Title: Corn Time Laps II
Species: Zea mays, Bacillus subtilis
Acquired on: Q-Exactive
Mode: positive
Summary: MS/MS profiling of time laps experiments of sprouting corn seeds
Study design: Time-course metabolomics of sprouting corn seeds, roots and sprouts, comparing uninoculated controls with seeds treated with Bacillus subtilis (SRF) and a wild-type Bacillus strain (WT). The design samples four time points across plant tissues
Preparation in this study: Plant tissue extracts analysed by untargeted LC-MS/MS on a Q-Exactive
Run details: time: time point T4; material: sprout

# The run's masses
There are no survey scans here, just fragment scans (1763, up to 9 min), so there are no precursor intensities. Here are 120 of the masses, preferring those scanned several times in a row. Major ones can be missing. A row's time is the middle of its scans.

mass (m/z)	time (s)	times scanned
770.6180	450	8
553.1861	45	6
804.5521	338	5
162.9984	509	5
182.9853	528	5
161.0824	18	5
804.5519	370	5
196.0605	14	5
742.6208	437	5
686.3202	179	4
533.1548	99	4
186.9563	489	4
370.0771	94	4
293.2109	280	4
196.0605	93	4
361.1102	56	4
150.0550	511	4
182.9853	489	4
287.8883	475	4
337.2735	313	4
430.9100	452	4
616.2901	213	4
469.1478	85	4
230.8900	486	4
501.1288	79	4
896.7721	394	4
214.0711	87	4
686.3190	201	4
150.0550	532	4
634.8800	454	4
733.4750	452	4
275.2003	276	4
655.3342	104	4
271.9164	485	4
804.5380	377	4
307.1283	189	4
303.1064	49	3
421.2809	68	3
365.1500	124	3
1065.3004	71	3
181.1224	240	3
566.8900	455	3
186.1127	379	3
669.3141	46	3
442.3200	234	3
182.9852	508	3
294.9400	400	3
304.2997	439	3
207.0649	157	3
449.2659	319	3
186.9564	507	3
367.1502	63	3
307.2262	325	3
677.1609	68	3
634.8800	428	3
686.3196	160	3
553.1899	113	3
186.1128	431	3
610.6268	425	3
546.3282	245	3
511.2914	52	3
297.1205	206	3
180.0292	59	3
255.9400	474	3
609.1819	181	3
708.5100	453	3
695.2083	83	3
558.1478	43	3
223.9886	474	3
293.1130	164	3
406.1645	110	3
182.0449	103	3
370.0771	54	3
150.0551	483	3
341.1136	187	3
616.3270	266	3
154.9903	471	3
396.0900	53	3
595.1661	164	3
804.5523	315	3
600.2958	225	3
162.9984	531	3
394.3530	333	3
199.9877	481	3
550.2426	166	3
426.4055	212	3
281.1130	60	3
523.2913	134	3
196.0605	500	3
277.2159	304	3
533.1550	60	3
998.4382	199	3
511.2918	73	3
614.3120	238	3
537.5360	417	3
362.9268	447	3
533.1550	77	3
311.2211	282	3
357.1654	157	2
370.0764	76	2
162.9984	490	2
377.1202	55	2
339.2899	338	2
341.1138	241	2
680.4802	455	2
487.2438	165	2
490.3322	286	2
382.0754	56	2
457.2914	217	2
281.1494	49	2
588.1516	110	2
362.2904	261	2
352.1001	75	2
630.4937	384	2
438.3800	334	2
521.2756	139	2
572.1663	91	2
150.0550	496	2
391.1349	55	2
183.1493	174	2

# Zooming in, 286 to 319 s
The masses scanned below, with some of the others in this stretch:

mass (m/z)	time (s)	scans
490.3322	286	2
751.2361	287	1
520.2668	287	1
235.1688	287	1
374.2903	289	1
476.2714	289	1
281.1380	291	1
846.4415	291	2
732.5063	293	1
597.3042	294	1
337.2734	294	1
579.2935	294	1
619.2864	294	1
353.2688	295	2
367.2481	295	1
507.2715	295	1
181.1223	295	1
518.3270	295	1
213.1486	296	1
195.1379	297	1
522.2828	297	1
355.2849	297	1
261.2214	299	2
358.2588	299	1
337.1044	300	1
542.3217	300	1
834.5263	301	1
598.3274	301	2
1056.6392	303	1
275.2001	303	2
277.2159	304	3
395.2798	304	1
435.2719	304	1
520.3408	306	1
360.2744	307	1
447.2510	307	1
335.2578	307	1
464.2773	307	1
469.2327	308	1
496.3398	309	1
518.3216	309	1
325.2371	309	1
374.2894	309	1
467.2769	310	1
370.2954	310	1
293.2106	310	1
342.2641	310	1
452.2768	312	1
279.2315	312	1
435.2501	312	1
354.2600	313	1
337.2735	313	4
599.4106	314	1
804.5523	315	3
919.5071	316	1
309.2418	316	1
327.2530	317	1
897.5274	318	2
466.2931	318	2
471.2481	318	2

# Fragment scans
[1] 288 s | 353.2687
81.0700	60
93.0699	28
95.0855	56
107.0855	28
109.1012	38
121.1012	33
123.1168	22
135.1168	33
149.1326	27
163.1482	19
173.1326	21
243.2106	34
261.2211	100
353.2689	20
Composition C21H37O4+; not identified further. Class: Fatty Acyls.
Peaks: 353.2689: C21H37O4+ precursor; 261.2211: C18H29O+ loss of C3H8O3; 243.2106: C18H27+; 173.1326: C13H17+; 163.1482: C12H19+; 149.1326: C11H17+; 135.1168: C10H15+; 123.1168: C9H15+; 121.1012: C9H13+; 109.1012: C8H13+; 107.0855: C8H11+; 95.0855: C7H11+; 93.0699: C7H9+; 81.0700: C6H9+

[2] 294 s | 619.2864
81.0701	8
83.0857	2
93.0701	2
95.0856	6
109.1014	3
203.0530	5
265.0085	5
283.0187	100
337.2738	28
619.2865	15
Lipid LPI 18:2 (C27H49O12P, [M+Na]+); chains and positions are not fixed.
Peaks: 619.2865: C27H49NaO12P+ precursor; 337.2738: C21H37O3+; 283.0187: C6H13NaO9P+; 265.0085: C6H11NaO8P+; 203.0530: C6H12NaO6+; 95.0856: C7H11+; 81.0701: C6H9+

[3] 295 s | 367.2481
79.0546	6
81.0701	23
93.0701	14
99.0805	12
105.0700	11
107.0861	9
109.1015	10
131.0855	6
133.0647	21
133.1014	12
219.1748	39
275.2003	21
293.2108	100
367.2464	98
Ion formula probably C21H35O5+.
Peaks: 367.2464: C21H35O5+ precursor; 293.2108: C18H29O3+ loss of C3H6O2; 275.2003: C18H27O2+ loss of C3H8O3; 219.1748: C15H23O+; 133.1014: C10H13+; 133.0647: C9H9O+; 131.0855: C10H11+; 109.1015: C8H13+; 107.0861: C8H11+; 105.0700: C8H9+; 99.0805: C6H11O+; 93.0701: C7H9+; 81.0701: C6H9+; 79.0546: C6H7+

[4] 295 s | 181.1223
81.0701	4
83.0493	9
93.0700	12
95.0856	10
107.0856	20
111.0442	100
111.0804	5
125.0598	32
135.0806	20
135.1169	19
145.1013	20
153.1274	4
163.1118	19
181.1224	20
Composition C11H17O2+; not identified further.
Peaks: 181.1224: C11H17O2+ precursor; 163.1118: C11H15O+ loss of H2O; 153.1274: C10H17O+ loss of CO; 145.1013: C11H13+ loss of 2 H2O; 135.1169: C10H15+ loss of CH2O2; 135.0806: C9H11O+ loss of C2H6O; 125.0598: C7H9O2+ loss of C4H8; 111.0804: C7H11O+ loss of C4H6O; 111.0442: C6H7O2+ loss of C5H10; 107.0856: C8H11+ loss of C3H6O2; 95.0856: C7H11+ loss of C4H6O2; 93.0700: C7H9+ loss of C4H8O2; 83.0493: C5H7O+ loss of C6H10O; 81.0701: C6H9+

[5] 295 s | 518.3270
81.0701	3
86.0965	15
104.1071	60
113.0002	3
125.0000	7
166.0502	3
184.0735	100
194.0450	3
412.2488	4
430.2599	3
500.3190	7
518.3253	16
[M+H]+ of LPC 18:3, C26H48NO7P (rule-based lipid annotation).
Peaks: 518.3253: C26H49NO7P+ precursor; 184.0735: C5H15NO4P+; 125.0000: C2H6O4P+; 104.1071: C5H14NO+; 86.0965: C5H12N+

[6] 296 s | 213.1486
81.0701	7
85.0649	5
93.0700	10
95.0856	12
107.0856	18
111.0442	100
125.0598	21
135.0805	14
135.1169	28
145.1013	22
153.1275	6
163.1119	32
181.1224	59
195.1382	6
Ion C12H21O3+, likely [M+H]+ of C12H20O3; structure open.
Peaks: 195.1382: C12H19O2+ loss of H2O; 181.1224: C11H17O2+ loss of CH4O; 163.1119: C11H15O+; 153.1275: C10H17O+ loss of C2H4O2; 145.1013: C11H13+; 135.1169: C10H15+ loss of C2H6O3; 135.0805: C9H11O+; 125.0598: C7H9O2+ loss of C5H12O; 111.0442: C6H7O2+; 107.0856: C8H11+; 95.0856: C7H11+; 93.0700: C7H9+; 85.0649: C5H9O+; 81.0701: C6H9+

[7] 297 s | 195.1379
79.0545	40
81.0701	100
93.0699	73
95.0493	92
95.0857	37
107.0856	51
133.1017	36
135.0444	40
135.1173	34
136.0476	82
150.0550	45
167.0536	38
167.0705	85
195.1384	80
Composition C12H19O2+; not identified further.
Peaks: 195.1384: C12H19O2+ precursor; 135.1173: C10H15+ loss of C2H4O2; 133.1017: C10H13+ loss of C2H6O2; 107.0856: C8H11+ loss of C4H8O2; 95.0857: C7H11+; 95.0493: C6H7O+; 93.0699: C7H9+; 81.0701: C6H9+; 79.0545: C6H7+

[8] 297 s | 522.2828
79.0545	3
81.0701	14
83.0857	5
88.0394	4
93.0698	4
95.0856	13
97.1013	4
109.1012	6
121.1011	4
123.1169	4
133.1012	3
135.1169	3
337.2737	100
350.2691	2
Composition C24H45NO9P+; not identified further. Class: Glycerophospholipids.
Peaks: 337.2737: C21H37O3+; 109.1012: C8H13+; 95.0856: C7H11+; 83.0857: C6H11+; 81.0701: C6H9+

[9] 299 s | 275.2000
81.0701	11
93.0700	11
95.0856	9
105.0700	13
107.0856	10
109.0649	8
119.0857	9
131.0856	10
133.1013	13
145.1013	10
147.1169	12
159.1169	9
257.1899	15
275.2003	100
Composition C18H27O2+; not identified further. Class: Fatty Acyls.
Peaks: 275.2003: C18H27O2+ precursor; 257.1899: C18H25O+ loss of H2O; 159.1169: C12H15+; 147.1169: C11H15+; 145.1013: C11H13+; 133.1013: C10H13+; 131.0856: C10H11+; 119.0857: C9H11+; 109.0649: C7H9O+; 107.0856: C8H11+; 105.0700: C8H9+; 95.0856: C7H11+; 93.0700: C7H9+; 81.0701: C6H9+

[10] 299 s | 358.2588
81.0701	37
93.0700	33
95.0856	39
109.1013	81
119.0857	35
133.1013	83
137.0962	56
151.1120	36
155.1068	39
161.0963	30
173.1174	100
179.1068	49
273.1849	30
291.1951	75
Ion C19H36NO5+, likely [M+NH4]+ of C19H32O5; structure open.
Peaks: 291.1951: C18H27O3+; 273.1849: C18H25O2+; 179.1068: C11H15O2+; 173.1174: C9H17O3+; 161.0963: C11H13O+; 155.1068: C9H15O2+; 151.1120: C10H15O+; 137.0962: C9H13O+; 133.1013: C10H13+; 119.0857: C9H11+; 109.1013: C8H13+; 95.0856: C7H11+; 93.0700: C7H9+; 81.0701: C6H9+

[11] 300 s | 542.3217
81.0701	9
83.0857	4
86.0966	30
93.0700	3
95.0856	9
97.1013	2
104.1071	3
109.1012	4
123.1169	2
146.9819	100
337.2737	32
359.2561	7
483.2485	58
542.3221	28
Ion C26H50NNaO7P+, likely [M+Na]+ of C26H50NO7P; structure open. Class: Glycerophospholipids.
Peaks: 542.3221: C26H50NNaO7P+ precursor; 483.2485: C23H41NaO7P+ loss of C3H9N; 359.2561: C21H36NaO3+; 337.2737: C21H37O3+; 146.9819: C2H5NaO4P+; 95.0856: C7H11+; 86.0966: C5H12N+; 81.0701: C6H9+

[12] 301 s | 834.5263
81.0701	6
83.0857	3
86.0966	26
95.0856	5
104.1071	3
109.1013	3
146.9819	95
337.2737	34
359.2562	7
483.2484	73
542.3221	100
Ion formula probably C44H78NNaO10P+. Another ion of the same compound would help confirm this.
Peaks: 359.2562: C21H36NaO3+; 337.2737: C21H37O3+; 146.9819: C2H5NaO4P+; 95.0856: C7H11+; 86.0966: C5H12N+; 81.0701: C6H9+

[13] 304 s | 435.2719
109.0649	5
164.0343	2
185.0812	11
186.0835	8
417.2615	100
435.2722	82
Ion formula probably C23H40NaO6+.
Peaks: 435.2722: C23H40NaO6+ precursor; 417.2615: C23H38NaO5+ loss of H2O; 185.0812: C9H13O4+; 109.0649: C7H9O+

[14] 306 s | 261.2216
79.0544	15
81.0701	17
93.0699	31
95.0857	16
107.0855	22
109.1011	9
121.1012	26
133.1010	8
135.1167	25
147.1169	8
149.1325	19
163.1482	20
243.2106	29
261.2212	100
Composition C18H29O+; not identified further. Class: Fatty Acyls.
Peaks: 261.2212: C18H29O+ precursor; 243.2106: C18H27+ loss of H2O; 163.1482: C12H19+ loss of C6H10O; 149.1325: C11H17+; 147.1169: C11H15+; 135.1167: C10H15+; 133.1010: C10H13+; 121.1012: C9H13+; 109.1011: C8H13+; 107.0855: C8H11+; 95.0857: C7H11+; 93.0699: C7H9+; 81.0701: C6H9+; 79.0544: C6H7+

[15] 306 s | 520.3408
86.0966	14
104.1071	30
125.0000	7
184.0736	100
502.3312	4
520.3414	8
Lipid: LPC 18:2 (C26H50NO7P, [M+H]+).
Peaks: 520.3414: C26H51NO7P+ precursor; 184.0736: C5H15NO4P+; 125.0000: C2H6O4P+; 104.1071: C5H14NO+; 86.0966: C5H12N+

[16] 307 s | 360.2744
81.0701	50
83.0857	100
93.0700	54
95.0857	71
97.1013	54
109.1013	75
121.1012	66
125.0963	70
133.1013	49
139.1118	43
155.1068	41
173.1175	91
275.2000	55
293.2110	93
Ion C19H38NO5+, likely [M+NH4]+ of C19H34O5; structure open. Class: Fatty Acyls.
Peaks: 293.2110: C18H29O3+; 275.2000: C18H27O2+; 173.1175: C9H17O3+; 155.1068: C9H15O2+; 139.1118: C9H15O+; 133.1013: C10H13+; 125.0963: C8H13O+; 121.1012: C9H13+; 109.1013: C8H13+; 97.1013: C7H13+; 95.0857: C7H11+; 93.0700: C7H9+; 83.0857: C6H11+; 81.0701: C6H9+

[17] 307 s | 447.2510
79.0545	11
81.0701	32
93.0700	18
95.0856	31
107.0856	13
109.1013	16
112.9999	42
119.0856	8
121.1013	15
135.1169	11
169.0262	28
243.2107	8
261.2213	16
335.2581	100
Ion C22H40O7P+, likely [M+H]+ of C22H39O7P; structure open. Class: Glycerophospholipids.
Ranked candidates for C22H39O7P [M+H]+: CCC=CCC=CCC=CCCCCCCCC(=O)OCC(O)COP(=O)(O)OC (in silico) 11%; CCC=CCC=CCC=CCCCCCCCC(=O)OC(CO)COP(=O)(O)OC (in silico) 4%; other 85%
Peaks: 335.2581: C21H35O3+; 261.2213: C18H29O+; 243.2107: C18H27+; 169.0262: C4H10O5P+; 135.1169: C10H15+; 121.1013: C9H13+; 119.0856: C9H11+; 112.9999: CH6O4P+; 109.1013: C8H13+; 107.0856: C8H11+; 95.0856: C7H11+; 93.0700: C7H9+; 81.0701: C6H9+; 79.0545: C6H7+

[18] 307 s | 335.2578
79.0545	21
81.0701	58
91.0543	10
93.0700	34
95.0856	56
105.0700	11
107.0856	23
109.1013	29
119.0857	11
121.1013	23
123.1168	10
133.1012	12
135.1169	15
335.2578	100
Composition C21H35O3+; not identified further.
Peaks: 335.2578: C21H35O3+ precursor; 135.1169: C10H15+; 133.1012: C10H13+; 123.1168: C9H15+; 121.1013: C9H13+; 119.0857: C9H11+; 109.1013: C8H13+; 107.0856: C8H11+; 105.0700: C8H9+; 95.0856: C7H11+; 93.0700: C7H9+; 91.0543: C7H7+; 81.0701: C6H9+; 79.0545: C6H7+

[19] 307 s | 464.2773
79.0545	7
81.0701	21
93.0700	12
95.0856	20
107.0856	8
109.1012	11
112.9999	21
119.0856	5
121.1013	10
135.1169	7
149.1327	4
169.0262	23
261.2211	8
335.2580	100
Appears at about the same time as scan 17, and the two masses fit one molecule, C22H39O7P, as [M+H]+ there and [M+NH4]+ here. So this ion is probably C22H43NO7P+.
Ranked candidates for C22H39O7P [M+NH4]+: CCC=CCC=CCC=CCCCCCCCC(=O)OCC(O)COP(=O)(O)OC (in silico) 16%; CCC=CCC=CCC=CCCCCCCCC(=O)OC(CO)COP(=O)(O)OC (in silico) 3%; other 81%
Peaks: 335.2580: C21H35O3+; 261.2211: C18H29O+; 169.0262: C4H10O5P+; 149.1327: C11H17+; 135.1169: C10H15+; 121.1013: C9H13+; 119.0856: C9H11+; 112.9999: CH6O4P+; 109.1012: C8H13+; 107.0856: C8H11+; 95.0856: C7H11+; 93.0700: C7H9+; 81.0701: C6H9+; 79.0545: C6H7+

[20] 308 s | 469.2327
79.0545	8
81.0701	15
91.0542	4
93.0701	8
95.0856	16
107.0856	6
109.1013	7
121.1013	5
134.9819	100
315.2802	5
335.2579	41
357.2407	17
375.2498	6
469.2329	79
Comes out with scan 17, and together they fit one molecule, C22H39O7P, as [M+H]+ there and [M+Na]+ here. That would make the ion C22H39NaO7P+.
Peaks: 469.2329: C22H39NaO7P+ precursor; 375.2498: C21H36NaO4+ loss of CH3O3P; 335.2579: C21H35O3+; 134.9819: CH5NaO4P+; 121.1013: C9H13+; 109.1013: C8H13+; 107.0856: C8H11+; 95.0856: C7H11+; 93.0701: C7H9+; 91.0542: C7H7+; 81.0701: C6H9+; 79.0545: C6H7+

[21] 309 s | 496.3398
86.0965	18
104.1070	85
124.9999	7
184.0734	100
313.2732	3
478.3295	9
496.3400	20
Level 3: LPC 16:0 | C24H50NO7P | [M+H]+.
Peaks: 496.3400: C24H51NO7P+ precursor; 478.3295: C24H49NO6P+ loss of H2O; 184.0734: C5H15NO4P+; 124.9999: C2H6O4P+; 104.1070: C5H14NO+; 86.0965: C5H12N+

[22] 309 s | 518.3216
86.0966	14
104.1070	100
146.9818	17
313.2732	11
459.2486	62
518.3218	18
Appears at about the same time as scan 21, and together they fit one molecule, C24H50NO7P, as [M+H]+ there and [M+Na]+ here. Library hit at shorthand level: LPC 16:0 | C24H50NO7P | [M+Na]+. The spectrum gives chain length, not branching or attachment site. (lysophosphatidylcholine).
Peaks: 518.3218: C24H50NNaO7P+ precursor; 459.2486: C21H41NaO7P+ loss of C3H9N; 313.2732: C19H37O3+; 146.9818: C2H5NaO4P+; 104.1070: C5H14NO+; 86.0966: C5H12N+

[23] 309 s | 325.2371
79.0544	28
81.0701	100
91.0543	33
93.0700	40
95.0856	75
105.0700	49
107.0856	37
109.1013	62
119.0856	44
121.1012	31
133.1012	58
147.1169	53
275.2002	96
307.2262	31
Elutes with scan 16, and together they fit one molecule, C19H34O5, as [M+NH4]+ there and [M+H-H2O]+ here. That would make the ion C19H33O4+.
Peaks: 307.2262: C19H31O3+ loss of H2O; 275.2002: C18H27O2+; 147.1169: C11H15+; 133.1012: C10H13+; 121.1012: C9H13+; 119.0856: C9H11+; 109.1013: C8H13+; 107.0856: C8H11+; 105.0700: C8H9+; 95.0856: C7H11+; 93.0700: C7H9+; 91.0543: C7H7+; 81.0701: C6H9+; 79.0544: C6H7+

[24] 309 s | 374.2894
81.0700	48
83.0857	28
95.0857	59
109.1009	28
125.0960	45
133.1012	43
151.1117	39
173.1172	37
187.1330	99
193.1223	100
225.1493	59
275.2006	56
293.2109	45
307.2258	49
Ion C20H40NO5+, likely [M+NH4]+ of C20H36O5; structure open.
Peaks: 307.2258: C19H31O3+; 293.2109: C18H29O3+; 275.2006: C18H27O2+; 193.1223: C12H17O2+; 187.1330: C10H19O3+; 173.1172: C9H17O3+; 151.1117: C10H15O+; 133.1012: C10H13+; 125.0960: C8H13O+; 109.1009: C8H13+; 95.0857: C7H11+; 83.0857: C6H11+; 81.0700: C6H9+

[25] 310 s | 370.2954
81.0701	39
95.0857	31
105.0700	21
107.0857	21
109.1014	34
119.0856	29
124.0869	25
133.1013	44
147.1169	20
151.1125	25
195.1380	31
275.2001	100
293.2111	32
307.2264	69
Ion C21H40NO4+, likely [M+NH4]+ of C21H36O4; structure open.
Peaks: 307.2264: C19H31O3+; 293.2111: C18H29O3+; 275.2001: C18H27O2+; 195.1380: C12H19O2+; 151.1125: C10H15O+; 147.1169: C11H15+; 133.1013: C10H13+; 119.0856: C9H11+; 109.1014: C8H13+; 107.0857: C8H11+; 105.0700: C8H9+; 95.0857: C7H11+; 81.0701: C6H9+

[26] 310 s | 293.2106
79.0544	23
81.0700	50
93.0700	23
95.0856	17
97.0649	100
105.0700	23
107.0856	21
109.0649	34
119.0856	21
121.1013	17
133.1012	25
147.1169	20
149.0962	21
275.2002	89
Composition C18H29O3+; not identified further. Class: Fatty Acyls.
Peaks: 275.2002: C18H27O2+ loss of H2O; 149.0962: C10H13O+; 147.1169: C11H15+; 133.1012: C10H13+; 121.1013: C9H13+; 119.0856: C9H11+; 109.0649: C7H9O+; 107.0856: C8H11+; 105.0700: C8H9+; 97.0649: C6H9O+; 95.0856: C7H11+; 93.0700: C7H9+; 81.0700: C6H9+; 79.0544: C6H7+

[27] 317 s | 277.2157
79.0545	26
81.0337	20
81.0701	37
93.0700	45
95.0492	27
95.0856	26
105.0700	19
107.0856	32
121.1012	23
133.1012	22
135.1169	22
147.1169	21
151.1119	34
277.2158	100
Composition C18H29O2+; not identified further.
Peaks: 277.2158: C18H29O2+ precursor; 151.1119: C10H15O+; 147.1169: C11H15+; 135.1169: C10H15+; 133.1012: C10H13+; 121.1012: C9H13+; 107.0856: C8H11+; 105.0700: C8H9+; 95.0856: C7H11+; 95.0492: C6H7O+; 93.0700: C7H9+; 81.0701: C6H9+; 81.0337: C5H5O+; 79.0545: C6H7+

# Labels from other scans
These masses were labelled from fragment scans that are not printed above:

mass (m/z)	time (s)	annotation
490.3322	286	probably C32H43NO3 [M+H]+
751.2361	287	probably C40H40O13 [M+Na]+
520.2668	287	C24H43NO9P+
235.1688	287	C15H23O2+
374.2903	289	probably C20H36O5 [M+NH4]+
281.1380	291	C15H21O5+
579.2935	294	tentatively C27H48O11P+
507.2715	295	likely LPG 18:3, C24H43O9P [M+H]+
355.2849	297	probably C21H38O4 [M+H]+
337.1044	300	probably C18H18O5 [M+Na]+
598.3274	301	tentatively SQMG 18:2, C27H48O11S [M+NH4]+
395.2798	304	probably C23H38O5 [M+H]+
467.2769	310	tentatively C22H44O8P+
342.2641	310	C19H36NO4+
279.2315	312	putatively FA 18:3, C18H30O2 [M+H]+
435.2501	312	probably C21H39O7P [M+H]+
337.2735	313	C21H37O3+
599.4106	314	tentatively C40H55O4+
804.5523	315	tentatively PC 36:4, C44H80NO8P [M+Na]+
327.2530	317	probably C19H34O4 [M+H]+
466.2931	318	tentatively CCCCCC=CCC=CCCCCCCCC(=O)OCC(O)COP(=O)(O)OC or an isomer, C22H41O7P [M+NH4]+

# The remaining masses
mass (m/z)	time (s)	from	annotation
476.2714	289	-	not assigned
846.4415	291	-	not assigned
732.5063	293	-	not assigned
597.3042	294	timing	probably [M+H]+ of the molecule that gives 619.2864 (LPI 18:2)
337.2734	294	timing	probably [M+H-H2O]+ of the molecule that gives 355.2849 (C21H38O4)
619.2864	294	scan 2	LPI 18:2, C27H49O12P [M+Na]+
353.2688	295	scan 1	C21H37O4+
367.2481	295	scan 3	tentatively C21H35O5+
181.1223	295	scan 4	C11H17O2+
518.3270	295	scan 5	LPC 18:3, C26H48NO7P [M+H]+
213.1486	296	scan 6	probably C12H20O3 [M+H]+
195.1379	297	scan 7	C12H19O2+
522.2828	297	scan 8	C24H45NO9P+
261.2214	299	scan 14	C18H29O+
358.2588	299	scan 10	probably C19H32O5 [M+NH4]+
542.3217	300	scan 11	probably C26H50NO7P [M+Na]+
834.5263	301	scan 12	tentatively C44H78NNaO10P+
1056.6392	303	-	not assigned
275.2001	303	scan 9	C18H27O2+
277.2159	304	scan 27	C18H29O2+
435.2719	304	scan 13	tentatively C23H40NaO6+
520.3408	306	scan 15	LPC 18:2, C26H50NO7P [M+H]+
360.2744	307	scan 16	probably C19H34O5 [M+NH4]+
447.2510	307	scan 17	probably C22H39O7P [M+H]+
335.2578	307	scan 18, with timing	probably [M+H-H2O]+ of the molecule that gives 370.2954 (C21H36O4)
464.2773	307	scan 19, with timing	probably [M+NH4]+ of the molecule that gives 447.2510 (C22H39O7P)
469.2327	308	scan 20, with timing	probably [M+Na]+ of the molecule that gives 447.2510 (C22H39O7P)
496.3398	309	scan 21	LPC 16:0, C24H50NO7P [M+H]+
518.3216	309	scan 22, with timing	probably [M+Na]+ of the molecule that gives 496.3398 (LPC 16:0)
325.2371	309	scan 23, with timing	probably [M+H-H2O]+ of the molecule that gives 360.2744 (C19H34O5)
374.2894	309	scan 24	probably C20H36O5 [M+NH4]+
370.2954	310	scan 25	probably C21H36O4 [M+NH4]+
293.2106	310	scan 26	C18H29O3+
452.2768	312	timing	probably [M+NH4]+ of the molecule that gives 435.2501 (C21H39O7P)
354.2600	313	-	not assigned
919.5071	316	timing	probably [2M+Na]+ of the molecule that gives 466.2931 (tentatively CCCCCC=CCC=CCCCCCCCC(=O)OCC(O)COP(=O)(O)OC or an isomer)
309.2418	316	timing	probably [M+H-H2O]+ of the molecule that gives 327.2530 (C19H34O4)
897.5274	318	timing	probably [2M+H]+ of the molecule that gives 466.2931 (tentatively CCCCCC=CCC=CCCCCCCCC(=O)OCC(O)COP(=O)(O)OC or an isomer)
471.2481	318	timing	probably [M+Na]+ of the molecule that gives 466.2931 (tentatively CCCCCC=CCC=CCCCCCCCC(=O)OCC(O)COP(=O)(O)OC or an isomer)

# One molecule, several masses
- At 294 s, 2 masses probably come from one molecule, LPI 18:2 (C27H49O12P): 619.2864 [M+Na]+ and 597.3042 [M+H]+.
- At 297 s, 2 masses probably come from one molecule, C21H38O4: 355.2849 [M+H]+ and 337.2734 [M+H-H2O]+.
- At 307 s, 2 masses probably come from one molecule, C19H34O5: 360.2744 [M+NH4]+ and 325.2371 [M+H-H2O]+.
- At 307 s, 3 masses probably come from one molecule, C22H39O7P: 447.2510 [M+H]+, 469.2327 [M+Na]+ and 464.2773 [M+NH4]+.
- At 309 s, 2 masses probably come from one molecule, LPC 16:0 (C24H50NO7P): 496.3398 [M+H]+ and 518.3216 [M+Na]+.
- At 310 s, 2 masses probably come from one molecule, C21H36O4: 370.2954 [M+NH4]+ and 335.2578 [M+H-H2O]+.
- At 312 s, 2 masses probably come from one molecule, C21H39O7P: 435.2501 [M+H]+ and 452.2768 [M+NH4]+.
- At 317 s, 2 masses probably come from one molecule, C19H34O4: 327.2530 [M+H]+ and 309.2418 [M+H-H2O]+.
- At 318 s, 4 masses probably come from one molecule, tentatively CCCCCC=CCC=CCCCCCCCC(=O)OCC(O)COP(=O)(O)OC or an isomer (C22H41O7P): 466.2931 [M+NH4]+, 471.2481 [M+Na]+, 897.5274 [2M+H]+ and 919.5071 [2M+Na]+.